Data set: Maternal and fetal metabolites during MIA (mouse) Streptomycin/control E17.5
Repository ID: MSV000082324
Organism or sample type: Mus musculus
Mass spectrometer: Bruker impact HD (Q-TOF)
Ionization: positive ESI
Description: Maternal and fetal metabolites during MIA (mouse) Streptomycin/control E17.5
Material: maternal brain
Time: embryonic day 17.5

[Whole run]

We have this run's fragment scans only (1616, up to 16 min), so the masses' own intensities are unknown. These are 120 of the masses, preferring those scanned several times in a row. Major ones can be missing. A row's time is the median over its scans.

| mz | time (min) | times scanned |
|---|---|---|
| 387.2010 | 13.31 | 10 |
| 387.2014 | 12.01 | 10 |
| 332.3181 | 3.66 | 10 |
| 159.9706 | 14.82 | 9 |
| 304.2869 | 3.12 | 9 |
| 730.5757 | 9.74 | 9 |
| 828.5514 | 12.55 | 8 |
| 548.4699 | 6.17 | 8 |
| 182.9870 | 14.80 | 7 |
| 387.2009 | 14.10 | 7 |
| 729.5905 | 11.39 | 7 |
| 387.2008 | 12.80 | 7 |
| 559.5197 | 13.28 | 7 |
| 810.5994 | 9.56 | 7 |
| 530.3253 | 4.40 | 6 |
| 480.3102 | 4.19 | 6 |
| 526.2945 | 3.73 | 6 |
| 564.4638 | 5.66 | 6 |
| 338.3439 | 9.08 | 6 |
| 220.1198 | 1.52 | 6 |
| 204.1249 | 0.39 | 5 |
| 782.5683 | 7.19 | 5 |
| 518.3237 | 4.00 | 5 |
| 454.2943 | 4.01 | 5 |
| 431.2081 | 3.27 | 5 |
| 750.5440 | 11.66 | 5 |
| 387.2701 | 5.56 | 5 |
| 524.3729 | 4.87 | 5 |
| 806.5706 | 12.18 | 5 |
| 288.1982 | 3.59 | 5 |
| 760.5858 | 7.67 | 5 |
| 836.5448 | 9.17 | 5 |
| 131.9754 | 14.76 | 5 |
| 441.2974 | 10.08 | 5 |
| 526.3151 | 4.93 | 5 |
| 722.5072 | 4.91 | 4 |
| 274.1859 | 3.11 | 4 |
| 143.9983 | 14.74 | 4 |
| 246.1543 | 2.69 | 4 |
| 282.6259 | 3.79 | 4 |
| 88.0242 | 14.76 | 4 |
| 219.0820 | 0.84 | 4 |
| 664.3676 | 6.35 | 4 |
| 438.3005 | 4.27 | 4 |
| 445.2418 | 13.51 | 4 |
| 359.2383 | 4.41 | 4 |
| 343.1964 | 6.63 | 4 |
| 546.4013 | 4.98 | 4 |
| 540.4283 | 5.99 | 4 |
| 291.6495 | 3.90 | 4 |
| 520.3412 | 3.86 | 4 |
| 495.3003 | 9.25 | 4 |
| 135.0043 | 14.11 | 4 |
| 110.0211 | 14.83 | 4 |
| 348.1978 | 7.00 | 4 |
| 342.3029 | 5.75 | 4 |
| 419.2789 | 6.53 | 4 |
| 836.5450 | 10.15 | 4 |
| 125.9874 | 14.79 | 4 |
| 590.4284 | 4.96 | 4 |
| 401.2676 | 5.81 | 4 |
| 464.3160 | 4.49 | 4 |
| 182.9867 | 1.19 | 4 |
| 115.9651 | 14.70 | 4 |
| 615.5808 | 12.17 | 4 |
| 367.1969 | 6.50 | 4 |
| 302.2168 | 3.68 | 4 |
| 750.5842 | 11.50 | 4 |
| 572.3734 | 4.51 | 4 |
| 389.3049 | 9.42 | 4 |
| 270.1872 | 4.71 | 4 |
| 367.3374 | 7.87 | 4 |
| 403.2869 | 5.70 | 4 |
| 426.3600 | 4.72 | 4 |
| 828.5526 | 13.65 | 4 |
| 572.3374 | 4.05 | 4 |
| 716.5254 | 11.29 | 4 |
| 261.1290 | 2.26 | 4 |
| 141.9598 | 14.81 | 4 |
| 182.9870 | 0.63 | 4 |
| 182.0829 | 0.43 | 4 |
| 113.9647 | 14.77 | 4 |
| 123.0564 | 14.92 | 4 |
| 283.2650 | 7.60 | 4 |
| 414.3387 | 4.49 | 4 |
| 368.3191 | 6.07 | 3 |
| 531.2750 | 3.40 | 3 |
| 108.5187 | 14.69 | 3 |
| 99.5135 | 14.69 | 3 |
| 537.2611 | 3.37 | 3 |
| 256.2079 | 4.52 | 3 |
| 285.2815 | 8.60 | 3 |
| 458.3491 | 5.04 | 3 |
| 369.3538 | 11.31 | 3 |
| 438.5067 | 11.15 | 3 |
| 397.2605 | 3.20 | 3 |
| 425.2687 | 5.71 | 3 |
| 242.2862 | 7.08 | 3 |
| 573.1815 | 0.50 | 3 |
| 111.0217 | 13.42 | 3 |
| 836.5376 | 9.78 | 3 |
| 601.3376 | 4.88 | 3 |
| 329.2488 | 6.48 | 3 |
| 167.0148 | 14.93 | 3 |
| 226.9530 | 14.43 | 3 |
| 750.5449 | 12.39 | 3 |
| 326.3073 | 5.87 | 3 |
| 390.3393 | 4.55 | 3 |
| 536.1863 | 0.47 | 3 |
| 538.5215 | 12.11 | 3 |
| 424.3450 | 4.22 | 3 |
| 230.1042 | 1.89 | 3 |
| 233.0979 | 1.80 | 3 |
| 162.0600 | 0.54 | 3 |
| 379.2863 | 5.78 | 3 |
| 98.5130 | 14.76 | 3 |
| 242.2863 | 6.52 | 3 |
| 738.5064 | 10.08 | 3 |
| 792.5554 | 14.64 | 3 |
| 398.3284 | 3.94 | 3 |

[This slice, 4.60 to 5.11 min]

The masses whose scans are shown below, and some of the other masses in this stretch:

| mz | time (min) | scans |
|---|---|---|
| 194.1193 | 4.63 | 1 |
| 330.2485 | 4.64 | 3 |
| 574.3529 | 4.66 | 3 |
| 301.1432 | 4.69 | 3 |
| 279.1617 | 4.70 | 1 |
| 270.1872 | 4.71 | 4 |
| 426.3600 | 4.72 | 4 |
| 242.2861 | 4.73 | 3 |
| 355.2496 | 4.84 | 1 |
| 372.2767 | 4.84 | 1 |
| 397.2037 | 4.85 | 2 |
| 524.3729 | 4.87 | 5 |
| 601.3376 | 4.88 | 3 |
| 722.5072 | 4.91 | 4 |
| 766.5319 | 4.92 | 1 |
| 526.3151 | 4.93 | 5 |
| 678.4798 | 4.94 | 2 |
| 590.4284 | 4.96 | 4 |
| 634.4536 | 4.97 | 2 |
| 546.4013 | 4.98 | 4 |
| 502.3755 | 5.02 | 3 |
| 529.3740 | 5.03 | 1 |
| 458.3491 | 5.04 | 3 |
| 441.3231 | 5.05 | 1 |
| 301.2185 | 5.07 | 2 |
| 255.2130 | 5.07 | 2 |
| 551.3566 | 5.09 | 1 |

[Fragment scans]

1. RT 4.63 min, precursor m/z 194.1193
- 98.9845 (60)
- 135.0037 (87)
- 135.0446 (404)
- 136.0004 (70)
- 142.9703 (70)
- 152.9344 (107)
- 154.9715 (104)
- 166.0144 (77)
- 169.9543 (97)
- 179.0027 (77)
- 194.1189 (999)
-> Tentative composition C11H16NO2+. This scan alone may not settle the call.

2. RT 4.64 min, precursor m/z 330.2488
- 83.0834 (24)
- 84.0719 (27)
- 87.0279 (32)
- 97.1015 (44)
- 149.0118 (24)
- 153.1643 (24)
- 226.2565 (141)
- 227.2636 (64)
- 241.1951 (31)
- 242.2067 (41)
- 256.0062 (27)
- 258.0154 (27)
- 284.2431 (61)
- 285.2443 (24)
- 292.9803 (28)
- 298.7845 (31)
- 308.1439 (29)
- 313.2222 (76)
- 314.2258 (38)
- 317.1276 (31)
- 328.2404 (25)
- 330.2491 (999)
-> Precursor loses NH3 to 313.2222, CH2O2 to 284.2431. Low-mass fragments fit 153.1643 C11H21+, 97.1015 C7H13+. Tentative formulas, best first: C18H36NO2S+ 0.09.

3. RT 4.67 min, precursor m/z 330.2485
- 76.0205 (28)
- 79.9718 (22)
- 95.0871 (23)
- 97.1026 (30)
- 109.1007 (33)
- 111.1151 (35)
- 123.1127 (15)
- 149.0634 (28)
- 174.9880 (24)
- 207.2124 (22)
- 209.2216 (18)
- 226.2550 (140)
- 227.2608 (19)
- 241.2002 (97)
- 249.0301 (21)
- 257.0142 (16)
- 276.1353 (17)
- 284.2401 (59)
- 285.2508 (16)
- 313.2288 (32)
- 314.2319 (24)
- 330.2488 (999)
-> Low-mass fragments fit 97.1026 C7H13+, 95.0871 C7H11+.

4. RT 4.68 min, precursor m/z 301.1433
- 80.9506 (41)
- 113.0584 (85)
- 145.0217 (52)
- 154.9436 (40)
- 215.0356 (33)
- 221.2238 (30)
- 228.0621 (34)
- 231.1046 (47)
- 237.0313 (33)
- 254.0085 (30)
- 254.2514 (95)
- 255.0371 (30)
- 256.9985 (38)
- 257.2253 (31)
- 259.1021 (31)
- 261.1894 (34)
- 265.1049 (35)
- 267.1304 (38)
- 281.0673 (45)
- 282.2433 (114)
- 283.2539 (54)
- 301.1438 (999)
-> Ion formula C16H22NaO4+; adduct and structure open. This ion alone may not settle the call.

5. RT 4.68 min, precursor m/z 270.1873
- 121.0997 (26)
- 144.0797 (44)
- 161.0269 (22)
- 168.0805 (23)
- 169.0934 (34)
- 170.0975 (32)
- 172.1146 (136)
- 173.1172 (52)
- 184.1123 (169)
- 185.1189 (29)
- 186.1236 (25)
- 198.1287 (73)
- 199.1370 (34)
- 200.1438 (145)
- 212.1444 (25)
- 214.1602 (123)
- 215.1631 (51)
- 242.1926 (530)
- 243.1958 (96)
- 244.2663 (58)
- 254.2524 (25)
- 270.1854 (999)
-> Likely formula C18H23NO ([M+H]+, ion C18H24NO+).
Peak assignments: m/z 170.0975 C12H12N+ | m/z 172.1146 C12H14N+ | m/z 184.1123 C13H14N+ | m/z 198.1287 C14H16N+ | m/z 200.1438 C14H18N+ | m/z 212.1444 C15H18N+ | m/z 214.1602 C15H20N+ | m/z 242.1926 C17H24N+ | m/z 270.1854 C18H24NO+ precursor

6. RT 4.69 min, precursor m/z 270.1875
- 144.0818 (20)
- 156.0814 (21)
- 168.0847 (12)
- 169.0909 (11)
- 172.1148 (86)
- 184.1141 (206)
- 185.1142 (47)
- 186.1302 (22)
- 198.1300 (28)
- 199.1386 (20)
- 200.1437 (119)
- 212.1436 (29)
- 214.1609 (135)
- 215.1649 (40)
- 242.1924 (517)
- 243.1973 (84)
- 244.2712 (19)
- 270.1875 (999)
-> Likely formula C18H23NO ([M+H]+, ion C18H24NO+).
Peak assignments: m/z 156.0814 C11H10N+ | m/z 172.1148 C12H14N+ | m/z 184.1141 C13H14N+ | m/z 186.1302 C13H16N+ | m/z 198.1300 C14H16N+ | m/z 200.1437 C14H18N+ | m/z 212.1436 C15H18N+ | m/z 214.1609 C15H20N+ | m/z 242.1924 C17H24N+ | m/z 270.1875 C18H24NO+ precursor

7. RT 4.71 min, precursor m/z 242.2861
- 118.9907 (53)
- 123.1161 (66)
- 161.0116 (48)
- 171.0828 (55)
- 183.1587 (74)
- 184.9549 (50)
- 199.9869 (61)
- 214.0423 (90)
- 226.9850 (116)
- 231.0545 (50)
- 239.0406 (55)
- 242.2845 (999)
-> Tentative composition C16H36N+. This scan alone may not settle the call.

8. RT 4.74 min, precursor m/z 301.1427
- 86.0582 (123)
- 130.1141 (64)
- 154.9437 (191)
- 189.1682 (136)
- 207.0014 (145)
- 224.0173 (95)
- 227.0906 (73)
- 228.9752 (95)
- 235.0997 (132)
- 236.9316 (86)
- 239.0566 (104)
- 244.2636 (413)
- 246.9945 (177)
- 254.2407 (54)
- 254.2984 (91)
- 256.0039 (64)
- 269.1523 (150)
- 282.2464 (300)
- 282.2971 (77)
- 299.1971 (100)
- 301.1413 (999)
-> Tentative composition C16H22NaO4+. This ion alone may not settle the call.

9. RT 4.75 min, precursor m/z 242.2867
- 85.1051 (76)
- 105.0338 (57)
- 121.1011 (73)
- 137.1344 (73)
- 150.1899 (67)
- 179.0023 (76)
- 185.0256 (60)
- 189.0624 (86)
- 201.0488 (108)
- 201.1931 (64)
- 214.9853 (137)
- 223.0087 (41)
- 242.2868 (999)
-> Tentative composition C16H36N+. This scan alone may not settle the call.

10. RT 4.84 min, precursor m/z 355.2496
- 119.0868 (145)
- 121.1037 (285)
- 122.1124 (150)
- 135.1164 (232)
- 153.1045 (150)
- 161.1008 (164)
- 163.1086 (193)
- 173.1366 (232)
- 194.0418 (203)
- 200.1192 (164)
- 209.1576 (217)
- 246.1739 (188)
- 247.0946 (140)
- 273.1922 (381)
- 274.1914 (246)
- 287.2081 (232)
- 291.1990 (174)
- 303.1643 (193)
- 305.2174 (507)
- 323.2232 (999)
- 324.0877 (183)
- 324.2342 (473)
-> Tentative composition C20H35O5+. Some main peaks are unassigned, so the spectrum may be mixed.

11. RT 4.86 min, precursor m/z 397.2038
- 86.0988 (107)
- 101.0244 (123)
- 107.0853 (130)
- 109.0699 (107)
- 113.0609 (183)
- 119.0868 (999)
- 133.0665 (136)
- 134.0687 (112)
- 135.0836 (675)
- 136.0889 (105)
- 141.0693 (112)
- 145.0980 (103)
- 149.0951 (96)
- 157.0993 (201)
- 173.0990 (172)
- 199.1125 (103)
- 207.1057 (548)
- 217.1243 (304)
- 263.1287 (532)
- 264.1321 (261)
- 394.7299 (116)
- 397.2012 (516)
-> Low-mass fragments fit 119.0868 C9H11+, 101.0244 C4H5O3+.

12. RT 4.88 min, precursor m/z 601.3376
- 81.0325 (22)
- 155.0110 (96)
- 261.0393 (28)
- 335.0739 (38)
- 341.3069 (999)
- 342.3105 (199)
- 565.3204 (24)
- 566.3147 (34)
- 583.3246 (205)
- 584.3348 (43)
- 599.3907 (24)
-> Lipid LPI 18:0 (C27H53O12P, [M+H]+); chains and positions are not fixed.
Peak assignments: m/z 155.0110 C3H8O5P+ | m/z 341.3069 C21H41O3+ | m/z 583.3246 C27H52O11P+

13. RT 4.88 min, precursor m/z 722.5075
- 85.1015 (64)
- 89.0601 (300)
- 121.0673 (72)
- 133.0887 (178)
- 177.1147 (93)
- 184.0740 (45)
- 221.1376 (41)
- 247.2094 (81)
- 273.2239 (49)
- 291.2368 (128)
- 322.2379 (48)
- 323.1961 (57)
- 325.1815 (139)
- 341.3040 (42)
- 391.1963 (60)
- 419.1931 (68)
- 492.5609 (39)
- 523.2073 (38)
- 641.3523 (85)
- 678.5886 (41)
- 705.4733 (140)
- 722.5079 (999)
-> Tentative composition C37H72NO12+.
Peak assignments: m/z 85.1015 C6H13+ | m/z 89.0601 C4H9O2+ | m/z 177.1147 C8H17O4+ | m/z 247.2094 C17H27O+ | m/z 273.2239 C19H29O+ | m/z 291.2368 C19H31O2+ | m/z 325.1815 C21H25O3+ | m/z 722.5079 C37H72NO12+ precursor

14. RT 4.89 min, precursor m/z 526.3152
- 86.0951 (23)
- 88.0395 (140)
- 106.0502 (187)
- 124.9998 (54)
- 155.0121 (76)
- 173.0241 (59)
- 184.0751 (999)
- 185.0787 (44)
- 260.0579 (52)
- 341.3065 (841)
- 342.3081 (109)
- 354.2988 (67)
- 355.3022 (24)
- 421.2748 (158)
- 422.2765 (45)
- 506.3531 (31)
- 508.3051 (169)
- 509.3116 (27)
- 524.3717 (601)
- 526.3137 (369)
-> Likely the lipid LPS 18:0 (C24H48NO9P, [M+H]+).
Peak assignments: m/z 88.0395 C3H6NO2+ | m/z 106.0502 C3H8NO3+ | m/z 124.9998 C2H6O4P+ | m/z 155.0121 C3H8O5P+ | m/z 184.0751 C5H15NO4P+ | m/z 341.3065 C21H41O3+ | m/z 421.2748 C21H42O6P+ | m/z 508.3051 C24H47NO8P+ | m/z 526.3137 C24H49NO9P+ precursor

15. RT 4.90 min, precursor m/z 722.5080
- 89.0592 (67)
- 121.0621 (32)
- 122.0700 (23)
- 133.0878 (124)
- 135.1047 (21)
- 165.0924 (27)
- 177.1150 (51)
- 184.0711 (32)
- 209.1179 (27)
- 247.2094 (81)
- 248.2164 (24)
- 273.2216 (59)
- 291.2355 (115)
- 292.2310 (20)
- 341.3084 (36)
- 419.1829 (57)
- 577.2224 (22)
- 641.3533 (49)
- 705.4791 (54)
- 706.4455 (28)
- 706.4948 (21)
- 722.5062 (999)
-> [M+NH4]+ of C37H68O12, probably CCCCCCCCCc1ccc(OCCOCCOCCOCCOCCOCCOCCOCCOCCOCCOCCO)cc1.
Chance of each structure for C37H68O12 [M+NH4]+: CCCCCCCCCc1ccc(OCCOCCOCCOCCOCCOCCOCCOCCOCCOCCOCCO)cc1: 0.71 | CCCCCCC(C)(C)c1ccc(OCCOCCOCCOCCOCCOCCOCCOCCOCCOCCOCCO)cc1: 0.04 | other: 0.25
Peak assignments: m/z 89.0592 C4H9O2+ (*CCOCCO) | m/z 133.0878 C6H13O3+ (*CCOCCOCCO) | m/z 165.0924 C10H13O2+ | m/z 177.1150 C8H17O4+ (*CCOCCOCCOCCO) | m/z 209.1179 C12H17O3+ | m/z 247.2094 C17H27O+ (*CCOc1ccc(CCCCCCCCC)cc1) | m/z 273.2216 C19H29O+ | m/z 291.2355 C19H31O2+ (*CCOCCOc1ccc(CCCCCCCCC)cc1) | m/z 292.2310 C18H30NO2+ | m/z 341.3084 C21H41O3+ | m/z 705.4791 C37H69O12+ | m/z 722.5062 C37H72NO12+ precursor

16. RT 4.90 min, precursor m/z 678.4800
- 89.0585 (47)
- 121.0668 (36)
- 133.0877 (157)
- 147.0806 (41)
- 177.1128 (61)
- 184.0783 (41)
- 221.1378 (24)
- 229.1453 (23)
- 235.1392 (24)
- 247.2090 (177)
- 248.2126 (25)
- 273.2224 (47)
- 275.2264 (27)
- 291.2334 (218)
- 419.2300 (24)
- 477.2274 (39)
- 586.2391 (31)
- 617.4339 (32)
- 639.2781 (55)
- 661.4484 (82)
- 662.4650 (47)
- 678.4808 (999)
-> Tentatively CCCCCCCCCc1ccc(OCCOCCOCCOCCOCCOCCOCCOCCOCCOCCO)cc1 (C35H64O11, [M+NH4]+).
Chance of each structure for C35H64O11 [M+NH4]+: CCCCCCCCCc1ccc(OCCOCCOCCOCCOCCOCCOCCOCCOCCOCCO)cc1: 0.68 | other: 0.32
Peak assignments: m/z 121.0668 C8H9O+ | m/z 133.0877 C6H13O3+ | m/z 147.0806 C10H11O+ | m/z 177.1128 C8H17O4+ | m/z 184.0783 C12H10NO+ | m/z 229.1453 C12H21O4+ | m/z 247.2090 C17H27O+ | m/z 273.2224 C19H29O+ | m/z 291.2334 C19H31O2+ | m/z 419.2300 C20H35O9+ | m/z 617.4339 C33H61O10+ | m/z 678.4808 C35H68NO11+ precursor

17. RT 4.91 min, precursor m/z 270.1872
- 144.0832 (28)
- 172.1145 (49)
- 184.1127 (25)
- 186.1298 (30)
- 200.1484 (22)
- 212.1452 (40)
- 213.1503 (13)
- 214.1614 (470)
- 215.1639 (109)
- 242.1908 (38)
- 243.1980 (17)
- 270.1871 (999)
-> Likely formula C18H23NO ([M+H]+, ion C18H24NO+).
Peak assignments: m/z 144.0832 C10H10N+ | m/z 172.1145 C12H14N+ | m/z 184.1127 C13H14N+ | m/z 186.1298 C13H16N+ | m/z 212.1452 C15H18N+ | m/z 214.1614 C15H20N+ | m/z 242.1908 C17H24N+ | m/z 270.1871 C18H24NO+ precursor

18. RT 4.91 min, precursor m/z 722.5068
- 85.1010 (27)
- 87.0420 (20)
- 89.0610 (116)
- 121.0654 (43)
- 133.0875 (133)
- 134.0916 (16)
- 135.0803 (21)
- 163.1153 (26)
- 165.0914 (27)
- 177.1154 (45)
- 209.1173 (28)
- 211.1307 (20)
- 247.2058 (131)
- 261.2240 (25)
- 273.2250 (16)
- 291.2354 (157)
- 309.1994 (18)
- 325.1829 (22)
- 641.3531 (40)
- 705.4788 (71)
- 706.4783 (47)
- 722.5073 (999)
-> Ion formula C37H72NO12+; adduct and structure open.
Peak assignments: m/z 85.1010 C6H13+ | m/z 89.0610 C4H9O2+ | m/z 121.0654 C8H9O+ | m/z 133.0875 C6H13O3+ | m/z 135.0803 C9H11O+ | m/z 165.0914 C10H13O2+ | m/z 209.1173 C12H17O3+ | m/z 247.2058 C17H27O+ | m/z 261.2240 C18H29O+ | m/z 273.2250 C19H29O+ | m/z 291.2354 C19H31O2+ | m/z 325.1829 C21H25O3+ | m/z 705.4788 C37H69O12+ | m/z 706.4783 C36H68NO12+ | m/z 722.5073 C37H72NO12+ precursor

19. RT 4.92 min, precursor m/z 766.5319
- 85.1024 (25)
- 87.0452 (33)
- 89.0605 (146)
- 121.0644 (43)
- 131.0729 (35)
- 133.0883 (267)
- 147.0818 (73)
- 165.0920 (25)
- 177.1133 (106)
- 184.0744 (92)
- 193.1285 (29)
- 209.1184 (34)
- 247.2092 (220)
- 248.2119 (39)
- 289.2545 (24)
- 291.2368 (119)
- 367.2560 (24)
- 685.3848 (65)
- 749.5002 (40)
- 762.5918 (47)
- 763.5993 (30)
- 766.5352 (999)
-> Low-mass fragments fit 89.0605 C4H9O2+, 87.0452 C4H7O2+, 85.1024 C6H13+.

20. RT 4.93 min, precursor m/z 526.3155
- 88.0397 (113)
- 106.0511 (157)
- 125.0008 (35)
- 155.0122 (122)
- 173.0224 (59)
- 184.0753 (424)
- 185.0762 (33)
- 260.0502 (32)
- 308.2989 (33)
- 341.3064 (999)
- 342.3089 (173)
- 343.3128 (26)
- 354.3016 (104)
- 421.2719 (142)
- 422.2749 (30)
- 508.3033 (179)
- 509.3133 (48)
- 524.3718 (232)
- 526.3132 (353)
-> Lipid LPS 18:0 (C24H48NO9P, [M+H]+); chains and positions are not fixed.
Peak assignments: m/z 88.0397 C3H6NO2+ | m/z 106.0511 C3H8NO3+ | m/z 155.0122 C3H8O5P+ | m/z 173.0224 C3H10O6P+ | m/z 184.0753 C5H15NO4P+ | m/z 341.3064 C21H41O3+ | m/z 354.3016 C21H40NO3+ | m/z 421.2719 C21H42O6P+ | m/z 508.3033 C24H47NO8P+ | m/z 526.3132 C24H49NO9P+ precursor

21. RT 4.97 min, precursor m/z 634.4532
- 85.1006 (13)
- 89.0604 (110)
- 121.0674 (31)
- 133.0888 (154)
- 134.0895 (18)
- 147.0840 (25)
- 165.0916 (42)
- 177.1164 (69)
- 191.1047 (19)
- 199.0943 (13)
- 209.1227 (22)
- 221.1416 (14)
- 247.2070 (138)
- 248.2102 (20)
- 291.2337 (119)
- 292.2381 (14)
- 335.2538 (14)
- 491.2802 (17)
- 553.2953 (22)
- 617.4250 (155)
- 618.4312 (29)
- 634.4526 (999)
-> Ion formula C33H64NO10+; adduct and structure open. Likely class: Phenol ethers.
Peak assignments: m/z 85.1006 C6H13+ | m/z 89.0604 C4H9O2+ | m/z 165.0916 C10H13O2+ | m/z 221.1416 C10H21O5+ | m/z 247.2070 C17H27O+ | m/z 291.2337 C19H31O2+ | m/z 634.4526 C33H64NO10+ precursor

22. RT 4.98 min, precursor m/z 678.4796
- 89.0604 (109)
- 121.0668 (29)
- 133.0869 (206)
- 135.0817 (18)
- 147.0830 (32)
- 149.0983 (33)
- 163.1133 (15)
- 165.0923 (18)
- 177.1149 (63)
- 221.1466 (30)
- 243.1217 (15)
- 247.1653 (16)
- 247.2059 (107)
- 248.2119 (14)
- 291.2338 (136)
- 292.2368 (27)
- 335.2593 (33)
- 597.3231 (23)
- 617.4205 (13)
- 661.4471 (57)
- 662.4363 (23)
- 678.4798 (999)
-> Likely formula C35H64O11 ([M+NH4]+, ion C35H68NO11+).
Chance of each structure for C35H64O11 [M+NH4]+: CCCCCCCCCc1ccc(OCCOCCOCCOCCOCCOCCOCCOCCOCCOCCO)cc1: 0.26 | CCCCCCC(C)(C)c1ccc(OCCOCCOCCOCCOCCOCCOCCOCCOCCOCCO)cc1: 0.16 | CC(C)CC(C)CC(C)c1ccc(OCCOCCOCCOCCOCCOCCOCCOCCOCCOCCO)cc1: 0.04 | other: 0.54
Peak assignments: m/z 89.0604 C4H9O2+ | m/z 121.0668 C8H9O+ | m/z 133.0869 C6H13O3+ | m/z 135.0817 C9H11O+ | m/z 147.0830 C10H11O+ | m/z 149.0983 C10H13O+ | m/z 163.1133 C11H15O+ | m/z 165.0923 C10H13O2+ | m/z 177.1149 C8H17O4+ | m/z 247.2059 C17H27O+ | m/z 291.2338 C19H31O2+ | m/z 335.2593 C21H35O3+ | m/z 678.4798 C35H68NO11+ precursor

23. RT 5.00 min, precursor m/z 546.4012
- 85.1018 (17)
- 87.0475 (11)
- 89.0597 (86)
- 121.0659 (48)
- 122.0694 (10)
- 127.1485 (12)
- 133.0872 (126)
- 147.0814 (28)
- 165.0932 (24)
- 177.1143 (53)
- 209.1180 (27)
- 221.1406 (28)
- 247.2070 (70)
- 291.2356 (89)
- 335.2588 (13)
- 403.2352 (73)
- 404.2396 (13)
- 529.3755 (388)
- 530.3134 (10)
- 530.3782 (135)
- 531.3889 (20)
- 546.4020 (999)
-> Likely formula C29H52O8 ([M+NH4]+, ion C29H56NO8+).
Chance of each structure for C29H52O8 [M+NH4]+: CCCCCCC(C)(C)c1ccc(OCCOCCOCCOCCOCCOCCOCCO)cc1: 0.21 | CCCCCCCCCc1ccc(OCCOCCOCCOCCOCCOCCOCCO)cc1: 0.12 | other: 0.67
Peak assignments: m/z 85.1018 C6H13+ | m/z 121.0659 C8H9O+ | m/z 147.0814 C10H11O+ | m/z 165.0932 C10H13O2+ | m/z 209.1180 C12H17O3+ | m/z 247.2070 C17H27O+ | m/z 291.2356 C19H31O2+ | m/z 403.2352 C20H35O8+ | m/z 529.3755 C29H53O8+ | m/z 546.4020 C29H56NO8+ precursor

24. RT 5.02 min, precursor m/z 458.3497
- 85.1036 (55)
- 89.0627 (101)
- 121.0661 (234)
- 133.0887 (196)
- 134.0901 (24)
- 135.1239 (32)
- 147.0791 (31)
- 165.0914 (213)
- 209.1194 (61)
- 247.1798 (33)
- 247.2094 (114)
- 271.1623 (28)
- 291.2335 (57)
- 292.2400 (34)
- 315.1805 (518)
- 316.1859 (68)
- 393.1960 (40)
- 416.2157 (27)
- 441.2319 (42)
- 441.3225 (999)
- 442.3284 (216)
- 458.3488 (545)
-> Likely formula C25H44O6 ([M+NH4]+, ion C25H48NO6+).
Chance of each structure for C25H44O6 [M+NH4]+: CCCCCCC(C)(C)c1ccc(OCCOCCOCCOCCOCCO)cc1: 0.50 | CCCCCCCCCc1ccc(OCCOCCOCCOCCOCCO)cc1: 0.06 | CCC(C)CCC(CC)c1ccc(OCCOCCOCCOCCOCCO)cc1: 0.04 | CCCCCC(C)(CC)c1ccc(OCCOCCOCCOCCOCCO)cc1: 0.04 | other: 0.36
Peak assignments: m/z 121.0661 C8H9O+ | m/z 165.0914 C10H13O2+ | m/z 209.1194 C12H17O3+ | m/z 247.2094 C17H27O+ | m/z 315.1805 C16H27O6+ | m/z 441.3225 C25H45O6+ | m/z 458.3488 C25H48NO6+ precursor

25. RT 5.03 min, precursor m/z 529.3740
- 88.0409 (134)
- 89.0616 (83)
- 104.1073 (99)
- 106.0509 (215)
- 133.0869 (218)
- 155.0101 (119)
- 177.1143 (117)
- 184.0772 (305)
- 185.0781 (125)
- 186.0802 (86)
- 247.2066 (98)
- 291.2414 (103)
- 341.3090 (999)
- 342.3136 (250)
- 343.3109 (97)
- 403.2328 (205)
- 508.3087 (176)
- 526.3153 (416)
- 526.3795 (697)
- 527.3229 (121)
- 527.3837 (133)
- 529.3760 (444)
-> Comes out with scan 23, and together they fit one molecule, C29H52O8, as [M+NH4]+ there and [M+H]+ here. Going by this scan only: Low-mass fragments fit 106.0509 C3H8NO3+, 104.1073 C5H14NO+, 89.0616 C4H9O2+, 88.0409 C3H6NO2+.

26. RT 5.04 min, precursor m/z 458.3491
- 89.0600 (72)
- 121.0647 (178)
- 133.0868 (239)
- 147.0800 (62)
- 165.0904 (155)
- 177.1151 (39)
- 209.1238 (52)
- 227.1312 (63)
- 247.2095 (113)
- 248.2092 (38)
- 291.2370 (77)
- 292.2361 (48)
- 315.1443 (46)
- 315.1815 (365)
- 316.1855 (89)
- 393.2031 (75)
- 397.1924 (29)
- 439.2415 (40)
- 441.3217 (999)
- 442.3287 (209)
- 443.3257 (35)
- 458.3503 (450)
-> Likely formula C25H44O6 ([M+NH4]+, ion C25H48NO6+). Likely class: Benzene and substituted derivatives.
Chance of each structure for C25H44O6 [M+NH4]+: CCCCCCC(C)(C)c1ccc(OCCOCCOCCOCCOCCO)cc1: 0.50 | CCCCCCCCCc1ccc(OCCOCCOCCOCCOCCO)cc1: 0.06 | CCC(C)CCC(CC)c1ccc(OCCOCCOCCOCCOCCO)cc1: 0.04 | CCCCCC(C)(CC)c1ccc(OCCOCCOCCOCCOCCO)cc1: 0.04 | other: 0.36
Peak assignments: m/z 121.0647 C8H9O+ | m/z 227.1312 C12H19O4+ | m/z 247.2095 C17H27O+ | m/z 315.1815 C16H27O6+ | m/z 441.3217 C25H45O6+ | m/z 458.3503 C25H48NO6+ precursor

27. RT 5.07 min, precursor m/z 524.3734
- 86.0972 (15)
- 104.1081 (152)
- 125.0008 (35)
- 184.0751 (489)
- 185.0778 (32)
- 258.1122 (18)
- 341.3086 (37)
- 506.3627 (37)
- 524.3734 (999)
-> LPC 18:0, C26H54NO7P, [M+H]+; lysophosphatidylcholine by its class-specific fragments.
Peak assignments: m/z 104.1081 C5H14NO+ | m/z 125.0008 C2H6O4P+ | m/z 184.0751 C5H15NO4P+ | m/z 341.3086 C21H41O3+ | m/z 506.3627 C26H53NO6P+ | m/z 524.3734 C26H55NO7P+ precursor

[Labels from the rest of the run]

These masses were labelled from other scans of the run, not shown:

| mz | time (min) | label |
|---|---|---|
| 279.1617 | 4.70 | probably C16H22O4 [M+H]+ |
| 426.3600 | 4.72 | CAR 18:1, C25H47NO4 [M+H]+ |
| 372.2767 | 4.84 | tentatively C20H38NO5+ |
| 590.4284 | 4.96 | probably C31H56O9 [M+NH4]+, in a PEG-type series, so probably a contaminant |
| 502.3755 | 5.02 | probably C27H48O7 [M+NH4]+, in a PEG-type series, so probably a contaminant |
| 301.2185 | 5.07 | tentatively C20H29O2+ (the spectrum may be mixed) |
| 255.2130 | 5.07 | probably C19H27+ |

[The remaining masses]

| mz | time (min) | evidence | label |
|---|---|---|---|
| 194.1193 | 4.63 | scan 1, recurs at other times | tentatively C11H16NO2+ (perhaps background, or a peak's tail) |
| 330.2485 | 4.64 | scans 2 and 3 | not assigned |
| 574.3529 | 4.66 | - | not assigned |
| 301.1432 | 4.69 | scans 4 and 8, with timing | probably [M+Na]+ of the molecule that gives 279.1617 (C16H22O4) |
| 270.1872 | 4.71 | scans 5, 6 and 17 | probably C18H23NO [M+H]+ |
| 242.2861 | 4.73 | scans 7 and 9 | tentatively C16H36N+ |
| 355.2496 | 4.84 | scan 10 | tentatively C20H35O5+ (the spectrum may be mixed) |
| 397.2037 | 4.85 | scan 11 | not assigned |
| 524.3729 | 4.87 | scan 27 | LPC 18:0, C26H54NO7P [M+H]+ |
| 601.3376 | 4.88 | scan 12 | LPI 18:0, C27H53O12P [M+H]+ |
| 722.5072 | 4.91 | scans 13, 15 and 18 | likely CCCCCCCCCc1ccc(OCCOCCOCCOCCOCCOCCOCCOCCOCCOCCOCCO)cc1, C37H68O12 [M+NH4]+, usually a lab contaminant |
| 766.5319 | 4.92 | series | likely an ethoxylated polymer, in a series with steps of C2H4O |
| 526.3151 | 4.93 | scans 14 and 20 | likely LPS 18:0, C24H48NO9P [M+H]+ |
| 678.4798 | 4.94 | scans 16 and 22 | tentatively CCCCCCCCCc1ccc(OCCOCCOCCOCCOCCOCCOCCOCCOCCOCCO)cc1, C35H64O11 [M+NH4]+, usually a lab contaminant |
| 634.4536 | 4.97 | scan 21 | C33H64NO10+, in a PEG-type series, so probably a contaminant |
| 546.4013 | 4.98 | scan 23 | probably C29H52O8 [M+NH4]+, in a PEG-type series, so probably a contaminant |
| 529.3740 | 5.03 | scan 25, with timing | probably [M+H]+ of the molecule that gives 546.4013 (C29H52O8), in a PEG-type series, so probably a contaminant |
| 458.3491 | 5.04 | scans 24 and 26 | probably C25H44O6 [M+NH4]+, in a PEG-type series, so probably a contaminant |
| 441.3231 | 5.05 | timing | probably [M+H]+ of the molecule that gives 458.3491 (C25H44O6), in a PEG-type series, so probably a contaminant |
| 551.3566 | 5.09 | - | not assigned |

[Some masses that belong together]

- At 4.70 min, 2 masses probably come from one molecule, C16H22O4: 279.1617 [M+H]+ and 301.1432 [M+Na]+.
- At 4.98 min, 2 masses probably come from one molecule, C29H52O8, in a PEG-type series, so probably a contaminant: 546.4013 [M+NH4]+ and 529.3740 [M+H]+.
- At 5.04 min, 2 masses probably come from one molecule, C25H44O6, in a PEG-type series, so probably a contaminant: 458.3491 [M+NH4]+ and 441.3231 [M+H]+.